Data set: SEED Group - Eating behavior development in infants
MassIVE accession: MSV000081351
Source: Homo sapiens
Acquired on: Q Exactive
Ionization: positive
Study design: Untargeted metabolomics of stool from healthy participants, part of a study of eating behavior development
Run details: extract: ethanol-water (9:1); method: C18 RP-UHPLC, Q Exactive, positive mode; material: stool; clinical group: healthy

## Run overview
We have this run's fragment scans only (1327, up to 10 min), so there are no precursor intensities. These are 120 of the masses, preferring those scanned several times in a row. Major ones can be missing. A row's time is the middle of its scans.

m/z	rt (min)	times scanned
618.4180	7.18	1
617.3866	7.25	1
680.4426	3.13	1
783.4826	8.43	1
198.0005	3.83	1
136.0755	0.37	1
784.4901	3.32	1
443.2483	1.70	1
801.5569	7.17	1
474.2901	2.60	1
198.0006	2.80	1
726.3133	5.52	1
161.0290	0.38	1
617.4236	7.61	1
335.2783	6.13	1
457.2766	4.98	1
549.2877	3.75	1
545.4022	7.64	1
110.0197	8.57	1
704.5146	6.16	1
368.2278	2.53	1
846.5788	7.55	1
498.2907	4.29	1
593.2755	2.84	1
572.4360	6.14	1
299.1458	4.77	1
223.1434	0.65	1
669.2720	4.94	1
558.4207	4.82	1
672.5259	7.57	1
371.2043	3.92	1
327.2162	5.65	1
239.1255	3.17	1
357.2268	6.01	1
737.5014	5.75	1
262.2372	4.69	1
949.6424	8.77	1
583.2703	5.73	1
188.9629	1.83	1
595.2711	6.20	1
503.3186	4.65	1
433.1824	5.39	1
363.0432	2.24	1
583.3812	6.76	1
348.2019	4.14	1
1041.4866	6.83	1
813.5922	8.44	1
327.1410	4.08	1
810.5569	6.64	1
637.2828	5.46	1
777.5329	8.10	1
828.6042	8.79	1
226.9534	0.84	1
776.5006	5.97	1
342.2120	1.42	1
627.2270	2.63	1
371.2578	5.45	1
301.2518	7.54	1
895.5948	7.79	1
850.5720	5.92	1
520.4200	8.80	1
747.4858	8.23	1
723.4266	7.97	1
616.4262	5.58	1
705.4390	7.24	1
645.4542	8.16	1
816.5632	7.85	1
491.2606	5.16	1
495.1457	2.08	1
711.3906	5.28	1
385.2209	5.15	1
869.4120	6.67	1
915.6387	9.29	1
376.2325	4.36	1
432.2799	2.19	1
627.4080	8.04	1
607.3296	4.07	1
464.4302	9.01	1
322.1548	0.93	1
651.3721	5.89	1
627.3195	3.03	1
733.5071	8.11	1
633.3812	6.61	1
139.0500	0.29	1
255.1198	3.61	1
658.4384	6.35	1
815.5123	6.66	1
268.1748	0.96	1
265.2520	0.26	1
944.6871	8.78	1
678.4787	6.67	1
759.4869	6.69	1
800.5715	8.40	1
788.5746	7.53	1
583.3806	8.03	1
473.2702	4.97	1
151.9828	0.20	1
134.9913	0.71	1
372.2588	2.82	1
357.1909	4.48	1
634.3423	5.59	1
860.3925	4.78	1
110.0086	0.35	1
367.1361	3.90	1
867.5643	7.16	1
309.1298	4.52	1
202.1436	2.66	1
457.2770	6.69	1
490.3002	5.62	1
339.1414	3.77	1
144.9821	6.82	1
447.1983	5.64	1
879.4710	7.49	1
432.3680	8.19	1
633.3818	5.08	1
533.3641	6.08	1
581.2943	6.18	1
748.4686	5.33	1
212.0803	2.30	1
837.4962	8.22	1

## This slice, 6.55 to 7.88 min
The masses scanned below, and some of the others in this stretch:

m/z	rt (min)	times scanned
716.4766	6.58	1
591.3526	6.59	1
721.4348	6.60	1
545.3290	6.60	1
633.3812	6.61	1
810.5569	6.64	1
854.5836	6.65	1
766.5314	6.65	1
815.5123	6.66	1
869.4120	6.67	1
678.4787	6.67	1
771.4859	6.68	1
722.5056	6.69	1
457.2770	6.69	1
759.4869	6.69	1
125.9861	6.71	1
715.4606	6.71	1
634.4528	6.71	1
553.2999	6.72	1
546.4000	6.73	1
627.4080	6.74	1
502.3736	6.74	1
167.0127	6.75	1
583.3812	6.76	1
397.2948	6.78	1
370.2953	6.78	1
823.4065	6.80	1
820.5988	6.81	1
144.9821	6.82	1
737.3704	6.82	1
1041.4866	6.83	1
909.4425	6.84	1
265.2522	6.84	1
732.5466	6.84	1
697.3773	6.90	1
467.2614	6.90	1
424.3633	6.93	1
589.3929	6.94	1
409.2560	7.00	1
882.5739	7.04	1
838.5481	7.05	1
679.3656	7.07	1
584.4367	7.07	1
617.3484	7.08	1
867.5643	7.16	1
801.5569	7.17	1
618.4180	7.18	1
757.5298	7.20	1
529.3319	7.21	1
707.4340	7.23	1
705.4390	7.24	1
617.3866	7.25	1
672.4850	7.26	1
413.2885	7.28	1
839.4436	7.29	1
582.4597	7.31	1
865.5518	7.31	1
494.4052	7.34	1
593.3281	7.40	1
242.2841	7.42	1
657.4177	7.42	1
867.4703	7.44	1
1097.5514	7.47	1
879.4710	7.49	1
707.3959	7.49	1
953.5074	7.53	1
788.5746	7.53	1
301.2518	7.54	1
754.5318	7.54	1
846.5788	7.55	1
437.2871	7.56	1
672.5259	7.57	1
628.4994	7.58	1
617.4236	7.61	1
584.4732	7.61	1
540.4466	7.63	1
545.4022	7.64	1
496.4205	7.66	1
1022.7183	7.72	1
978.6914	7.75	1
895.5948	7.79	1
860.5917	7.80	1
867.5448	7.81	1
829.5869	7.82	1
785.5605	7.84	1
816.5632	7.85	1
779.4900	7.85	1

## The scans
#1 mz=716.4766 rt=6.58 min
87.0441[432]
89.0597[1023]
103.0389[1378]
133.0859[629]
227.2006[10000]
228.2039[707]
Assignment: Tentatively CCCCCCCCCCCC(=O)OCCOCCOCCOCCOCCOCCOCCOCCOCCOCCOCC(=O)O or a related isomer (C34H66O14, [M+NH4]+). Class: Carboxylic acids and derivatives.
Peaks:
87.0441: C4H7O2+
89.0597: C4H9O2+
103.0389: C4H7O3+
227.2006: C14H27O2+

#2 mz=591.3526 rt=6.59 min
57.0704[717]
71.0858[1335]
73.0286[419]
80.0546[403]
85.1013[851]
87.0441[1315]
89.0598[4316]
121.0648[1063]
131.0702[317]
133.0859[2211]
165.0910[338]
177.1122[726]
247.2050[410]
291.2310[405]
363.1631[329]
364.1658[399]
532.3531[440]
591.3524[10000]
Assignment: Low-mass fragments fit 131.0702 C6H11O3+, 121.0648 C8H9O+, 89.0598 C4H9O2+, 87.0441 C4H7O2+, 85.1013 C6H13+, 73.0286 C3H5O2+, 71.0858 C5H11+, 57.0704 C4H9+.

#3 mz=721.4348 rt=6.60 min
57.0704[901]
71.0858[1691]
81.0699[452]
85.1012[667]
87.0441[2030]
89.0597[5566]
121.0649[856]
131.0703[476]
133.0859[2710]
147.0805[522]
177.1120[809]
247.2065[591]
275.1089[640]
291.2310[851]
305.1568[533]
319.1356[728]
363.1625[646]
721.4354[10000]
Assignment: Comes out with scan 1, and together they fit one molecule, C34H66O14, as [M+NH4]+ there and [M+Na]+ here. [M+Na]+ of C34H66O14; probably CCCCCCCCCCCC(=O)OCCOCCOCCOCCOCCOCCOCCOCCOCCOCCOCC(=O)O or a near isomer.
Peaks:
57.0704: C4H9+
71.0858: C5H11+
81.0699: C6H9+
85.1012: C6H13+
87.0441: C4H7O2+
89.0597: C4H9O2+
121.0649: C8H9O+
131.0703: C6H11O3+
147.0805: C10H11O+
177.1120: C8H17O4+
247.2065: C17H27O+
275.1089: C10H20NaO7+
291.2310: C19H31O2+
305.1568: C12H26NaO7+
319.1356: C12H24NaO8+
363.1625: C14H28NaO9+
721.4354: C34H66NaO14+ precursor

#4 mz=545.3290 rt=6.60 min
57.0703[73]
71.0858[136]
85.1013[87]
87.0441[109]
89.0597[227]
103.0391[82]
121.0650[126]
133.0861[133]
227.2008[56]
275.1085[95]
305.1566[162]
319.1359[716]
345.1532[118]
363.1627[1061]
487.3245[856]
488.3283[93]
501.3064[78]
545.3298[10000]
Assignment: Tentatively CCCCCCCCCCCC(=O)OCCOCCOCCOCCOCCOCCOCC(=O)O or a related isomer (C26H50O10, [M+Na]+).
Peaks:
57.0703: C4H9+
71.0858: C5H11+
85.1013: C6H13+
87.0441: C4H7O2+
89.0597: C4H9O2+
103.0391: C4H7O3+
121.0650: C8H9O+
227.2008: C14H27O2+
305.1566: C12H26NaO7+
319.1359: C12H24NaO8+
345.1532: C14H26NaO8+
363.1627: C14H28NaO9+ loss of C12H22O
545.3298: C26H50NaO10+ precursor

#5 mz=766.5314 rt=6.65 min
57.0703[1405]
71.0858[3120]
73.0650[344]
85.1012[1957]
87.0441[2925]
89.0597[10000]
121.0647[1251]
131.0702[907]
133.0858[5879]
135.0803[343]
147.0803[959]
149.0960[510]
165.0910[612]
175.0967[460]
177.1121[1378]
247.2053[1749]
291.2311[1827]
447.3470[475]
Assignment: Tentatively CCCCCCCCCc1ccc(OCCOCCOCCOCCOCCOCCOCCOCCOCCOCCOCCOCCO)cc1 or a related isomer (C39H72O13, [M+NH4]+).
Peaks:
57.0703: C4H9+
71.0858: C5H11+
85.1012: C6H13+
87.0441: C4H7O2+
89.0597: C4H9O2+
121.0647: C8H9O+
131.0702: C6H11O3+
147.0803: C10H11O+
149.0960: C10H13O+
165.0910: C10H13O2+
175.0967: C8H15O4+
177.1121: C8H17O4+
247.2053: C17H27O+
291.2311: C19H31O2+
Chance of each structure for C39H72O13 [M+NH4]+:
CCCCCCCCCc1ccc(OCCOCCOCCOCCOCCOCCOCCOCCOCCOCCOCCOCCO)cc1 0.33
CCCCCCC(C)(C)c1ccc(OCCOCCOCCOCCOCCOCCOCCOCCOCCOCCOCCOCCO)cc1 0.04
something else 0.63

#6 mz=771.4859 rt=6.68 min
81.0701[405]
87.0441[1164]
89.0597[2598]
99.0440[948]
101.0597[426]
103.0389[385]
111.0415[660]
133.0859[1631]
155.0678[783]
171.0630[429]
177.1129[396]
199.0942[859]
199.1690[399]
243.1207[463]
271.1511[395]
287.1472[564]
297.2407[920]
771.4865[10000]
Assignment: Comes out with scan 5, and together they fit one molecule, C39H72O13, as [M+NH4]+ there and [M+Na]+ here. So this ion is probably C39H72NaO13+.
Peaks:
81.0701: C6H9+
87.0441: C4H7O2+
89.0597: C4H9O2+
99.0440: C5H7O2+
101.0597: C5H9O2+
103.0389: C4H7O3+
111.0415: C4H8NaO2+
155.0678: C6H12NaO3+
171.0630: C6H12NaO4+
177.1129: C8H17O4+
199.0942: C8H16NaO4+
199.1690: C12H23O2+
243.1207: C10H20NaO5+
271.1511: C12H24NaO5+
287.1472: C12H24NaO6+
297.2407: C16H34NaO3+
771.4865: C39H72NaO13+ precursor
Chance of each structure for C39H72O13 [M+Na]+:
CCCCCCCCCc1ccc(OCCOCCOCCOCCOCCOCCOCCOCCOCCOCCOCCOCCO)cc1 0.29
something else 0.71

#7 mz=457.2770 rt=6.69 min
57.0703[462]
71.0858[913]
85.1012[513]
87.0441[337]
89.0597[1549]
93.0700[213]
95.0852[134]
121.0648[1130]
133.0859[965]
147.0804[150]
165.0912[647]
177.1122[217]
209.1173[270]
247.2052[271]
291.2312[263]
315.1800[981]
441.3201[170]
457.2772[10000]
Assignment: Tentatively CCCCCCCCCCCC(=O)OCCOCCOCCOCCOCC(=O)O or a related isomer (C22H42O8, [M+Na]+). Class: Carboxylic acids and derivatives. This scan alone may not settle the call.
Peaks:
57.0703: C4H9+
71.0858: C5H11+
85.1012: C6H13+
87.0441: C4H7O2+
89.0597: C4H9O2+
93.0700: C7H9+
95.0852: C7H11+
121.0648: C8H9O+
147.0804: C10H11O+
165.0912: C10H13O2+
177.1122: C8H17O4+
209.1173: C12H17O3+
247.2052: C17H27O+
291.2312: C19H31O2+
315.1800: C16H27O6+
457.2772: C22H42NaO8+ precursor

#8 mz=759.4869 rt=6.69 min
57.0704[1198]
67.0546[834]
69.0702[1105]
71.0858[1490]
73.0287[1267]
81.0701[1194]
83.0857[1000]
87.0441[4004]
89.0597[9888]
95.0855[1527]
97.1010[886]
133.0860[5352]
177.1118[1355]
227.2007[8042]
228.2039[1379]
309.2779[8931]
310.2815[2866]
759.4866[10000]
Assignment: Candidate ion formulas, none certain: C40H71O13+, score 0.52. The first would be C40H70O13 as [M+H]+. If C40H71O13+: fragments: 309.2779 C20H37O2+, 227.2007 C14H27O2+, 177.1118 C8H17O4+, 97.1010 C7H13+, 95.0855 C7H11+, 89.0597 C4H9O2+, 87.0441 C4H7O2+, 83.0857 C6H11+, 81.0701 C6H9+, 73.0287 C3H5O2+, 71.0858 C5H11+, 69.0702 C5H9+, 67.0546 C5H7+, 57.0704 C4H9+.

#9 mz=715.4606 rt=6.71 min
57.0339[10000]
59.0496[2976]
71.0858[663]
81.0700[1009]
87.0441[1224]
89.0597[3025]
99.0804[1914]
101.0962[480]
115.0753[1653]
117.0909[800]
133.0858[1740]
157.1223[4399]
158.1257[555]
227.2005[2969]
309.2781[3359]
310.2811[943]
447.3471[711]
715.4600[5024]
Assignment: Low-mass fragments fit 157.1223 C9H17O2+, 117.0909 C6H13O2+, 115.0753 C6H11O2+, 99.0804 C6H11O+, 89.0597 C4H9O2+, 87.0441 C4H7O2+, 81.0700 C6H9+, 71.0858 C5H11+, 59.0496 C3H7O+, 57.0339 C3H5O+. Candidate ion formulas, none certain: C38H67O12+, score 0.39.

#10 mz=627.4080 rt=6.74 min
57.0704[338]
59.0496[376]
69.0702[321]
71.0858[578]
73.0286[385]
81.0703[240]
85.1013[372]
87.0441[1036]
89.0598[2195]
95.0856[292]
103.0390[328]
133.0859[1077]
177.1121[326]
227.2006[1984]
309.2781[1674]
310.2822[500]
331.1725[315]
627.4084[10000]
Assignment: Tentatively Tween 80, CCCCCCCCC=CCCCCCCCC(=O)OCCOCC(OCCO)C1OCC(OCCO)C1OCCO or a related isomer (C32H60O10, [M+Na]+).
Peaks:
57.0704: C4H9+
59.0496: C3H7O+
69.0702: C5H9+
71.0858: C5H11+
73.0286: C3H5O2+
81.0703: C6H9+
85.1013: C6H13+
87.0441: C4H7O2+
89.0598: C4H9O2+
95.0856: C7H11+
103.0390: C4H7O3+
177.1121: C8H17O4+
227.2006: C14H27O2+
309.2781: C20H37O2+
331.1725: C14H28NaO7+
627.4084: C32H60NaO10+ precursor

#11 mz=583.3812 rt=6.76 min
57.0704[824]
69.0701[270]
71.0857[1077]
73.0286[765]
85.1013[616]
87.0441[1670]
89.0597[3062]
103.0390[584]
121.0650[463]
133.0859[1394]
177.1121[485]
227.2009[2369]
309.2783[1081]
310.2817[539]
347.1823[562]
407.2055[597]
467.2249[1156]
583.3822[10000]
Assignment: Low-mass fragments fit 121.0650 C8H9O+, 103.0390 C4H7O3+, 89.0597 C4H9O2+, 87.0441 C4H7O2+, 85.1013 C6H13+, 73.0286 C3H5O2+, 71.0857 C5H11+, 69.0701 C5H9+, 57.0704 C4H9+.

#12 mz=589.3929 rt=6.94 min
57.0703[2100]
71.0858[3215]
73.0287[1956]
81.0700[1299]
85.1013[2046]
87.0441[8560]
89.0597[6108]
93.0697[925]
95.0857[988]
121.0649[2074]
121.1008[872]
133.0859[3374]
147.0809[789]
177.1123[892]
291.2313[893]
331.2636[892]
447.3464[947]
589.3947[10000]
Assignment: Tentative composition C29H58NaO10+. Another ion of the same compound would help confirm this.
Peaks:
57.0703: C4H9+
71.0858: C5H11+
73.0287: C3H5O2+
81.0700: C6H9+
85.1013: C6H13+
87.0441: C4H7O2+
89.0597: C4H9O2+
93.0697: C7H9+
95.0857: C7H11+
121.0649: C8H9O+
121.1008: C9H13+
147.0809: C10H11O+
177.1123: C8H17O4+
291.2313: C19H31O2+
589.3947: C29H58NaO10+ precursor

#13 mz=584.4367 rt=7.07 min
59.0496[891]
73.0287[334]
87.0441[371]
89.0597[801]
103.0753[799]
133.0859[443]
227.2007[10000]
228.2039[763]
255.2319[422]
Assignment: [M+NH4]+ of C29H58O10; probably CCCCCCCCCCCC(=O)OCCOCCOCCOCCOCCOCCOCCOCCOC or a near isomer. Class: Fatty Acyls.
Peaks:
59.0496: C3H7O+
89.0597: C4H9O2+
103.0753: C5H11O2+
227.2007: C14H27O2+
255.2319: C16H31O2+

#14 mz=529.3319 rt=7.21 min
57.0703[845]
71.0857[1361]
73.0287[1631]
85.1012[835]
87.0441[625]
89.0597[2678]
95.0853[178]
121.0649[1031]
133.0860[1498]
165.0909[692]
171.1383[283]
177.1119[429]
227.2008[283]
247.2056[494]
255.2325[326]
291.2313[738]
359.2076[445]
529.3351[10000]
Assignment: Tentative composition C26H50NaO9+. This scan alone may not settle the call.
Peaks:
57.0703: C4H9+
71.0857: C5H11+
73.0287: C3H5O2+
85.1012: C6H13+
87.0441: C4H7O2+
89.0597: C4H9O2+
95.0853: C7H11+
121.0649: C8H9O+
165.0909: C10H13O2+
171.1383: C10H19O2+
177.1119: C8H17O4+
227.2008: C14H27O2+
247.2056: C17H27O+
255.2325: C16H31O2+
359.2076: C18H31O7+
529.3351: C26H50NaO9+ precursor

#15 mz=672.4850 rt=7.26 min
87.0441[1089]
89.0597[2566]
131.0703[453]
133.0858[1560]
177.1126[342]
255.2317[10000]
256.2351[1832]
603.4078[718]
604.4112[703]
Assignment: Tentative composition C33H70NO12+.
Peaks:
87.0441: C4H7O2+
89.0597: C4H9O2+
131.0703: C6H11O3+
255.2317: C16H31O2+

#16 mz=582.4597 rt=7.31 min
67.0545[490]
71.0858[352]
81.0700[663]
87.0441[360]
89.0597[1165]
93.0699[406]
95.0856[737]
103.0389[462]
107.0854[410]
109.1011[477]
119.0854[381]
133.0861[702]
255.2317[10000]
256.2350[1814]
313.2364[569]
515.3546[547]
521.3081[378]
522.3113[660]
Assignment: Low-mass fragments fit 95.0856 C7H11+, 89.0597 C4H9O2+, 81.0700 C6H9+.

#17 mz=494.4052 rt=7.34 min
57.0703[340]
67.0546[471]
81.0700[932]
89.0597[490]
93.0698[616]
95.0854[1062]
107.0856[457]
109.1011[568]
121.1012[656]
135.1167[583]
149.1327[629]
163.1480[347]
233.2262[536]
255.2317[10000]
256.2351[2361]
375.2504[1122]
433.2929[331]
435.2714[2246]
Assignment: Low-mass fragments fit 149.1327 C11H17+, 135.1167 C10H15+, 121.1012 C9H13+, 109.1011 C8H13+, 95.0854 C7H11+, 93.0698 C7H9+, 81.0700 C6H9+. Candidate ion formulas, none certain: C26H56NO7+, score 0.30.

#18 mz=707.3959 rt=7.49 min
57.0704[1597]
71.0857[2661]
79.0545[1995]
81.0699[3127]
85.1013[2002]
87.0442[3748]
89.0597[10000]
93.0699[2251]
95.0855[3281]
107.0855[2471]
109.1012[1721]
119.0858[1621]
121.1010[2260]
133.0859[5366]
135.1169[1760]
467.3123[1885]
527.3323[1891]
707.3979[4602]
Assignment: Mass differences fit C6H12O6 to 527.3323. Candidate ion formulas, none certain: C31H64O15P+, score 0.76; C36H60NaO12+, score 0.18. The first would be C31H63O15P as [M+H]+. If C31H64O15P+: assigned ions: 527.3323 C25H52O9P+, 467.3123 C23H48O7P+, 135.1169 C10H15+, 121.1010 C9H13+, 119.0858 C9H11+, 109.1012 C8H13+, 107.0855 C8H11+, 95.0855 C7H11+, 93.0699 C7H9+, 89.0597 C4H9O2+, 87.0442 C4H7O2+, 85.1013 C6H13+, 81.0699 C6H9+, 79.0545 C6H7+, 71.0857 C5H11+, 57.0704 C4H9+.

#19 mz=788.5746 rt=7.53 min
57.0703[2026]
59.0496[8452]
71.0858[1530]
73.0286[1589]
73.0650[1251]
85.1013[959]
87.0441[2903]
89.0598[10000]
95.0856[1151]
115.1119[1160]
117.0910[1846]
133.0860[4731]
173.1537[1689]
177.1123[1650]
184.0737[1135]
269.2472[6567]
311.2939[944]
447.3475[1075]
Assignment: Tentative composition C39H82NO14+.
Peaks:
57.0703: C4H9+
59.0496: C3H7O+
71.0858: C5H11+
73.0286: C3H5O2+
73.0650: C4H9O+
85.1013: C6H13+
87.0441: C4H7O2+
89.0598: C4H9O2+
95.0856: C7H11+
115.1119: C7H15O+
117.0910: C6H13O2+
173.1537: C10H21O2+
177.1123: C8H17O4+
269.2472: C17H33O2+
311.2939: C20H39O2+
Chance of each structure for C39H78O14 [M+NH4]+:
CCCCCCCCCCCCCCC(=O)OCCOCCOCCOCCOCCOCCOCCOCCOCCOCCOCCOCCO 0.47
something else 0.53

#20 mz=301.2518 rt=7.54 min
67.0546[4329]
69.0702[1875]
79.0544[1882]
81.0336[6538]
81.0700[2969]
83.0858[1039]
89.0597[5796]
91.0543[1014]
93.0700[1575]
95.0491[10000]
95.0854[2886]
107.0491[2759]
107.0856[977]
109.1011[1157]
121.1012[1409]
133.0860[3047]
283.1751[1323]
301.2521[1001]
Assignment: The ion is C21H33O+.
Peaks:
67.0546: C5H7+
69.0702: C5H9+
79.0544: C6H7+
81.0336: C5H5O+
81.0700: C6H9+
83.0858: C6H11+
91.0543: C7H7+
93.0700: C7H9+
95.0491: C6H7O+
95.0854: C7H11+
107.0491: C7H7O+ loss of C14H26
107.0856: C8H11+ loss of C13H22O
109.1011: C8H13+ loss of C13H20O
121.1012: C9H13+ loss of C12H20O
301.2521: C21H33O+ precursor
Chance of each structure:
2-[(1E,8Z,11Z)-heptadeca-1,8,11-trienyl]furan, CCCCCC=CCC=CCCCCCC=Cc1ccco1 as [M+H]+ 0.44
1,4-Epoxy-16-hydroxyheneicos-1,3,12,14-tetraene, CCCCCC(O)C=CC=CCCCCCCCc1ccco1 as [M+H-H2O]+ 0.09
something else 0.47

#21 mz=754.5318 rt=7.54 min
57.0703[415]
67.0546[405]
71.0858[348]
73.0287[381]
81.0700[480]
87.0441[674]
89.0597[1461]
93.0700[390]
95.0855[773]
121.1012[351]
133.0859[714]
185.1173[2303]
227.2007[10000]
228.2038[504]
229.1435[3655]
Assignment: Ion C38H76NO13+, likely [M+NH4]+ of C38H72O13; structure open.
Peaks:
57.0703: C4H9+
67.0546: C5H7+
81.0700: C6H9+
87.0441: C4H7O2+
89.0597: C4H9O2+
95.0855: C7H11+
185.1173: C10H17O3+
227.2007: C14H27O2+
229.1435: C12H21O4+
Chance of each structure for C38H72O13 [M+NH4]+:
CCCCCCCCCCCC(=O)OCCOCCOCCOCCOCCOCCOCCOCCOC(=O)CCCCCCCCC(=O)O (in silico) 0.18
something else 0.82

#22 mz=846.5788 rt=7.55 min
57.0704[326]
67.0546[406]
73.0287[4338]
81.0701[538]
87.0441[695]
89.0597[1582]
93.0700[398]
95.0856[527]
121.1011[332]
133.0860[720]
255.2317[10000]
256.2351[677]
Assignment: Low-mass fragments fit 95.0856 C7H11+, 89.0597 C4H9O2+, 87.0441 C4H7O2+, 81.0701 C6H9+, 73.0287 C3H5O2+.

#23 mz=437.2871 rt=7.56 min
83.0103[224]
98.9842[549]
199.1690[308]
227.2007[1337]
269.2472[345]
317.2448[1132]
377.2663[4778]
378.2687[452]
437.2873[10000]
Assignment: Ion C23H42NaO6+, likely [M+Na]+ of C23H42O6; structure open. Class: Fatty Acyls.
Peaks:
83.0103: C2H4NaO2+
199.1690: C12H23O2+
227.2007: C14H27O2+
269.2472: C17H33O2+ loss of C6H9NaO4
317.2448: C19H34NaO2+ loss of C4H8O4
377.2663: C21H38NaO4+ loss of C2H4O2
437.2873: C23H42NaO6+ precursor
Chance of each structure for C23H42O6 [M+Na]+:
methyl 9,10-diacetyloxyoctadecanoate, CCCCCCCCC(OC(C)=O)C(CCCCCCCC(=O)OC)OC(C)=O 0.26
methyl 9,13-diacetyloxyoctadecanoate, CCCCCC(CCCC(CCCCCCCC(=O)OC)OC(C)=O)OC(C)=O 0.04
something else 0.70

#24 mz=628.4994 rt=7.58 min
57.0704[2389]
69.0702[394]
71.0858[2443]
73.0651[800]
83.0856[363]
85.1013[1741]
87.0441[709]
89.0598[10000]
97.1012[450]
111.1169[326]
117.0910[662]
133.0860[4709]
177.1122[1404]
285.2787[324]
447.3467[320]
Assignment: Level 3: related to the [M+NH4]+ ion of Polidocanol, CCCCCCCCCCCCOCCOCCOCCOCCOCCOCCOCCOCCOCCO, with +C2H4 (+28.0313 Da). (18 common, 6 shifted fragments) That gives C32H66O10 ([M+NH4]+). Probably C2H4 more (chain two carbons longer, or two methyls); the site is not known.
Peaks:
57.0704: C4H9+
69.0702: C5H9+
71.0858: C5H11+
73.0651: C4H9O+
83.0856: C6H11+
85.1013: C6H13+
87.0441: C4H7O2+
89.0598: C4H9O2+
97.1012: C7H13+
111.1169: C8H15+
117.0910: C6H13O2+
177.1122: C8H17O4+
285.2787: C18H37O2+

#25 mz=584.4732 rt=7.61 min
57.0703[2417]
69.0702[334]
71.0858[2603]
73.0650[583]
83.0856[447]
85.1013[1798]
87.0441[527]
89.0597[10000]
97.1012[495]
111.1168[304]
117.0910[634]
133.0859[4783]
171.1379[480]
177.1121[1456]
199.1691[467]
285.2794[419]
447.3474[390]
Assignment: Level 3: related to the [M+NH4]+ ion of Polidocanol, CCCCCCCCCCCCOCCOCCOCCOCCOCCOCCOCCOCCOCCO, with -O (-15.9949 Da). 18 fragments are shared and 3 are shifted. Ion C30H66NO9+, neutral C30H62O9. Likely change: one oxygen fewer (a deoxy form). The scaffold is a hypothesis.
Peaks:
57.0703: C4H9+
69.0702: C5H9+
71.0858: C5H11+
73.0650: C4H9O+
83.0856: C6H11+
85.1013: C6H13+
87.0441: C4H7O2+
89.0597: C4H9O2+
97.1012: C7H13+
111.1168: C8H15+
117.0910: C6H13O2+
177.1121: C8H17O4+
285.2794: C18H37O2+

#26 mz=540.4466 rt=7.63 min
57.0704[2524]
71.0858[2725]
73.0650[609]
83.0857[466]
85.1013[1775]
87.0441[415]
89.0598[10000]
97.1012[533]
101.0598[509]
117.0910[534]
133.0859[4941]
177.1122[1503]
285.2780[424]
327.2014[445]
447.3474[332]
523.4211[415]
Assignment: Ion C28H62NO8+, likely [M+NH4]+ of C28H58O8; structure open. Class: Organooxygen compounds.
Peaks:
57.0704: C4H9+
71.0858: C5H11+
73.0650: C4H9O+
83.0857: C6H11+
85.1013: C6H13+
87.0441: C4H7O2+
97.1012: C7H13+
101.0598: C5H9O2+
117.0910: C6H13O2+
285.2780: C18H37O2+
327.2014: C14H31O8+
523.4211: C28H59O8+ loss of NH3
Chance of each structure for C28H58O8 [M+NH4]+:
CCCCCCCCCCCCCCOCCOCCOCCOCCOCCOCCOCCO 0.48
something else 0.52

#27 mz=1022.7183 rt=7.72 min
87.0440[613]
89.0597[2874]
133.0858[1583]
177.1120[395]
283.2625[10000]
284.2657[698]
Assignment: Ion C50H104NO19+, likely [M+NH4]+ of C50H100O19; structure open.
Peaks:
87.0440: C4H7O2+
89.0597: C4H9O2+
283.2625: C18H35O2+
Chance of each structure for C50H100O19 [M+NH4]+:
CCCCCCCCCCCCCCCC(=O)OCCOCCOCCOCCOCCOCCOCCOCCOCCOCCOCCOCCOCCOCCOCCOCCOCCO (in silico) 0.18
something else 0.82

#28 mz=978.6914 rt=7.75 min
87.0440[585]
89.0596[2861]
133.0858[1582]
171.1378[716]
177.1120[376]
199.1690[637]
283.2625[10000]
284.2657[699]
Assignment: Ion C48H100NO18+, likely [M+NH4]+ of C48H96O18; structure open.
Peaks:
87.0440: C4H7O2+
89.0596: C4H9O2+
171.1378: C10H19O2+
199.1690: C12H23O2+
283.2625: C18H35O2+
Chance of each structure for C48H96O18 [M+NH4]+:
CCCCCCCCCCCCCCCC(=O)OCCOCCOCCOCCOCCOCCOCCOCCOCCOCCOCCOCCOCCOCCOCCOCCO (in silico) 0.22
something else 0.78

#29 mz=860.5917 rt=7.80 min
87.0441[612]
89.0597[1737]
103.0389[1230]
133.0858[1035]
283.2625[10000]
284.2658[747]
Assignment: Ion C42H86NO16+, likely [M+NH4]+ of C42H82O16; structure open. Class: Carboxylic acids and derivatives.
Peaks:
87.0441: C4H7O2+
89.0597: C4H9O2+
103.0389: C4H7O3+
283.2625: C18H35O2+

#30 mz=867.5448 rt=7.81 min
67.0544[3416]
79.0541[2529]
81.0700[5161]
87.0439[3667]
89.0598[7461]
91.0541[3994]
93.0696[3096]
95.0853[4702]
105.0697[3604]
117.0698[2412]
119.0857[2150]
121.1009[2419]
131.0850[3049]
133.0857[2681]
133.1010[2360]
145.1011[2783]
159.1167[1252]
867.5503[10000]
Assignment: Low-mass fragments fit 159.1167 C12H15+, 145.1011 C11H13+, 131.0850 C10H11+, 121.1009 C9H13+, 119.0857 C9H11+, 117.0698 C9H9+, 105.0697 C8H9+, 95.0853 C7H11+, 93.0696 C7H9+, 91.0541 C7H7+, 89.0598 C4H9O2+, 87.0439 C4H7O2+, 81.0700 C6H9+, 79.0541 C6H7+, 67.0544 C5H7+.

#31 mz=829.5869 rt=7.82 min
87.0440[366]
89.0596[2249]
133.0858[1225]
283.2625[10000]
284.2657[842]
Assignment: Tentatively CCCCCCCCCCCCCCCC(=O)OCCOCCOCCOCCOCCOCCOCCOCCOCCOCCOCCOCCOCCO or a related isomer (C42H84O15, [M+H]+).
Peaks:
89.0596: C4H9O2+
283.2625: C18H35O2+

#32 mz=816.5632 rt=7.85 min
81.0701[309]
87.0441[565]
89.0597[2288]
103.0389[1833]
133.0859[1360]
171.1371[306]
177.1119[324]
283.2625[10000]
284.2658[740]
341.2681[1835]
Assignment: Ion C40H82NO15+, likely [M+NH4]+ of C40H78O15; structure open.
Peaks:
87.0441: C4H7O2+
89.0597: C4H9O2+
103.0389: C4H7O3+
283.2625: C18H35O2+
341.2681: C20H37O4+
Chance of each structure for C40H78O15 [M+NH4]+:
CCCCCCCCCCCCCCCC(=O)OCCOCCOCCOCCOCCOCCOCCOCCOCCOCCOCCOCC(=O)O 0.49
something else 0.51

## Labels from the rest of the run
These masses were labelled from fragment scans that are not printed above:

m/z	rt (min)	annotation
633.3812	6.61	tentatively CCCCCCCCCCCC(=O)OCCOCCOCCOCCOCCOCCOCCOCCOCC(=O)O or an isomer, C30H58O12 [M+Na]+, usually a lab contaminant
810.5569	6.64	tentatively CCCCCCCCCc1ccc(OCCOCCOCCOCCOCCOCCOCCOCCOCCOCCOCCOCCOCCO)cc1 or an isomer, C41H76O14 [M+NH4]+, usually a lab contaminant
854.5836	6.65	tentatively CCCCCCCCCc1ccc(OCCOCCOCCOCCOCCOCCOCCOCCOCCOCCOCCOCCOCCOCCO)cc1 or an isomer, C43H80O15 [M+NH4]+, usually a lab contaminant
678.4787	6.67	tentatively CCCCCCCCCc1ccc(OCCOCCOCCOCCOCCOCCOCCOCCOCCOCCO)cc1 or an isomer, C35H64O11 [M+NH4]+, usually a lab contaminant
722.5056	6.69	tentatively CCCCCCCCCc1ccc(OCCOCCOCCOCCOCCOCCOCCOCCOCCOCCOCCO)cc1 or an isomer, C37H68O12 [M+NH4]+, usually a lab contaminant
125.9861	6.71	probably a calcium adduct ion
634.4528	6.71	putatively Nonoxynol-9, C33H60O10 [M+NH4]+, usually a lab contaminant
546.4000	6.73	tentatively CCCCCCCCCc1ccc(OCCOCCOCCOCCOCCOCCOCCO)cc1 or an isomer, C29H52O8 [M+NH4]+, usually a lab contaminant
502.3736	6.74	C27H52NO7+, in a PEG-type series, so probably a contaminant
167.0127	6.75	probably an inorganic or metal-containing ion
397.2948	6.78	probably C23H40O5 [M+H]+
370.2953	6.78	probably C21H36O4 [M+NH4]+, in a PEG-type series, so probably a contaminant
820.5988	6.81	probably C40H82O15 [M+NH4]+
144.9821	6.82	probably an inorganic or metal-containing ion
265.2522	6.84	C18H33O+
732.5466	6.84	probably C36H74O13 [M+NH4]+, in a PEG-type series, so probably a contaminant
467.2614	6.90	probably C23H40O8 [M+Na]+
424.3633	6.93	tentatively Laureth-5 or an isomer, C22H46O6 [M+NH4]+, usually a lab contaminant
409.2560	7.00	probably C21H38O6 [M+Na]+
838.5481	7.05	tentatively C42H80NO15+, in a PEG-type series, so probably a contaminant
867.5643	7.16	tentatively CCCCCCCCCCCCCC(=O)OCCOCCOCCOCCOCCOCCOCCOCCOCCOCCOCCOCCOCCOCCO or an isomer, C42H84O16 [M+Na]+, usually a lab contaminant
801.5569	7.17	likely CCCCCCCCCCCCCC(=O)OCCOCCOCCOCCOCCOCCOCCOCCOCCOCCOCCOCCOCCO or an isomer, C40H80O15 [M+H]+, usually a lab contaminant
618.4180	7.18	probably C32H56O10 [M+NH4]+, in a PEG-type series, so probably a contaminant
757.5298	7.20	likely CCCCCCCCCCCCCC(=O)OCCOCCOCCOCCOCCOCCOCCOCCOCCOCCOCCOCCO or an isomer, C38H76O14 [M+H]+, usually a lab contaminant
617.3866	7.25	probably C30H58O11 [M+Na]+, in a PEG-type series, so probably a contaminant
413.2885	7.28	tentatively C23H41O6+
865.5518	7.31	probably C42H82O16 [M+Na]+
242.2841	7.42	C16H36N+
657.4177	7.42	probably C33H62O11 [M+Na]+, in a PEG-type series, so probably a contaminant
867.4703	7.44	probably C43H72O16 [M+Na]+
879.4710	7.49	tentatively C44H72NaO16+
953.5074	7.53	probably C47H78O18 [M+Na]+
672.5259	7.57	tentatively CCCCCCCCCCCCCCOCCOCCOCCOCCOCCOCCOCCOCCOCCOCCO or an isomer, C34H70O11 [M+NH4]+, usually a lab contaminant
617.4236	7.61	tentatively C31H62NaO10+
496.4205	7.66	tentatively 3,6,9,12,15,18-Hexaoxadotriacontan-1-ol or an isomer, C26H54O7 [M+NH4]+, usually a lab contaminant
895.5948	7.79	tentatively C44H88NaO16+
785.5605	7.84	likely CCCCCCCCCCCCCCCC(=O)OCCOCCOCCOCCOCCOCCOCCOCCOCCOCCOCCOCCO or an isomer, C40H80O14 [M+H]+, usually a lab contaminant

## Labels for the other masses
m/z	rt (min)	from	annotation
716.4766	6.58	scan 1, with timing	probably [M+NH4]+ of the molecule that gives 721.4348 (C34H66O14), usually a lab contaminant
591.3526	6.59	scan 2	unknown
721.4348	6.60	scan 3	likely CCCCCCCCCCCC(=O)OCCOCCOCCOCCOCCOCCOCCOCCOCCOCCOCC(=O)O or an isomer, C34H66O14 [M+Na]+, usually a lab contaminant
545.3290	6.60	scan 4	tentatively CCCCCCCCCCCC(=O)OCCOCCOCCOCCOCCOCCOCC(=O)O or an isomer, C26H50O10 [M+Na]+, usually a lab contaminant
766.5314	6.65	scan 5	tentatively CCCCCCCCCc1ccc(OCCOCCOCCOCCOCCOCCOCCOCCOCCOCCOCCOCCO)cc1 or an isomer, C39H72O13 [M+NH4]+, usually a lab contaminant
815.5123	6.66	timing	probably [M+Na]+ of the molecule that gives 810.5569 (C41H76O14), usually a lab contaminant
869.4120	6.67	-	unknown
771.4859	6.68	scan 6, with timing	probably [M+Na]+ of the molecule that gives 766.5314 (C39H72O13), usually a lab contaminant
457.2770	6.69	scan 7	tentatively CCCCCCCCCCCC(=O)OCCOCCOCCOCCOCC(=O)O or an isomer, C22H42O8 [M+Na]+, usually a lab contaminant
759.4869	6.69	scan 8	unknown
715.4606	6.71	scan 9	unknown
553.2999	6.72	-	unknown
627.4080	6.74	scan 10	tentatively Tween 80 or an isomer, C32H60O10 [M+Na]+, usually a lab contaminant
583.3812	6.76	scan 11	unknown
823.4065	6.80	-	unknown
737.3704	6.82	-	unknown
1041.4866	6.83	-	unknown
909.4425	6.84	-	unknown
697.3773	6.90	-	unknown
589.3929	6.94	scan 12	tentatively C29H58NaO10+
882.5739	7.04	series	likely a PEG-type polymer or detergent, in a series with steps of C2H4O
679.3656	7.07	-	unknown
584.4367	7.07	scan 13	likely CCCCCCCCCCCC(=O)OCCOCCOCCOCCOCCOCCOCCOCCOC or an isomer, C29H58O10 [M+NH4]+, usually a lab contaminant
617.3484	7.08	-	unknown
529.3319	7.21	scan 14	tentatively C26H50NaO9+
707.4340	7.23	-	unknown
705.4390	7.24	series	likely a PEG-type polymer or detergent, in a series with steps of C2H4O
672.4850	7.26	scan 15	tentatively C33H70NO12+
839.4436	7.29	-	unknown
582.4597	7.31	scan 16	unknown
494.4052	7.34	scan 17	unknown
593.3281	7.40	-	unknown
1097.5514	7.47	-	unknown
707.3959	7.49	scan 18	unknown
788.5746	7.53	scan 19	tentatively C39H82NO14+
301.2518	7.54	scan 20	C21H33O+
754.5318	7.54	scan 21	probably C38H72O13 [M+NH4]+
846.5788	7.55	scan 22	unknown
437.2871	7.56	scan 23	probably C23H42O6 [M+Na]+
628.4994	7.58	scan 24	probably C32H66O10 [M+NH4]+, in a PEG-type series, so probably a contaminant
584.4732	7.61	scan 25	probably C30H62O9 [M+NH4]+, in a PEG-type series, so probably a contaminant
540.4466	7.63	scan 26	probably C28H58O8 [M+NH4]+, in a PEG-type series, so probably a contaminant
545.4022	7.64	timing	probably [M+Na]+ of the molecule that gives 540.4466 (C28H58O8), in a PEG-type series, so probably a contaminant
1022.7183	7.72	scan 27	probably C50H100O19 [M+NH4]+
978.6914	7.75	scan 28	probably C48H96O18 [M+NH4]+
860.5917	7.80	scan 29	probably C42H82O16 [M+NH4]+
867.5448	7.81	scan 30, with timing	probably [M+K]+ of the molecule that gives 829.5869 (C42H84O15), usually a lab contaminant
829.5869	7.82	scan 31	tentatively CCCCCCCCCCCCCCCC(=O)OCCOCCOCCOCCOCCOCCOCCOCCOCCOCCOCCOCCOCCO or an isomer, C42H84O15 [M+H]+, usually a lab contaminant
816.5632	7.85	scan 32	probably C40H78O15 [M+NH4]+
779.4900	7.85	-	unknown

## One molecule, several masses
- At 6.60 min, 2 masses probably come from one molecule, likely CCCCCCCCCCCC(=O)OCCOCCOCCOCCOCCOCCOCCOCCOCCOCCOCC(=O)O or an isomer (C34H66O14), usually a lab contaminant: 721.4348 [M+Na]+ and 716.4766 [M+NH4]+.
- At 6.64 min, 2 masses probably come from one molecule, tentatively CCCCCCCCCc1ccc(OCCOCCOCCOCCOCCOCCOCCOCCOCCOCCOCCOCCOCCO)cc1 or an isomer (C41H76O14), usually a lab contaminant: 810.5569 [M+NH4]+ and 815.5123 [M+Na]+.
- At 6.65 min, 2 masses probably come from one molecule, tentatively CCCCCCCCCc1ccc(OCCOCCOCCOCCOCCOCCOCCOCCOCCOCCOCCOCCO)cc1 or an isomer (C39H72O13), usually a lab contaminant: 766.5314 [M+NH4]+ and 771.4859 [M+Na]+.
- At 7.63 min, 2 masses probably come from one molecule, C28H58O8, in a PEG-type series, so probably a contaminant: 540.4466 [M+NH4]+ and 545.4022 [M+Na]+.
- At 7.82 min, 2 masses probably come from one molecule, tentatively CCCCCCCCCCCCCCCC(=O)OCCOCCOCCOCCOCCOCCOCCOCCOCCOCCOCCOCCOCCO or an isomer (C42H84O15), usually a lab contaminant: 829.5869 [M+H]+ and 867.5448 [M+K]+.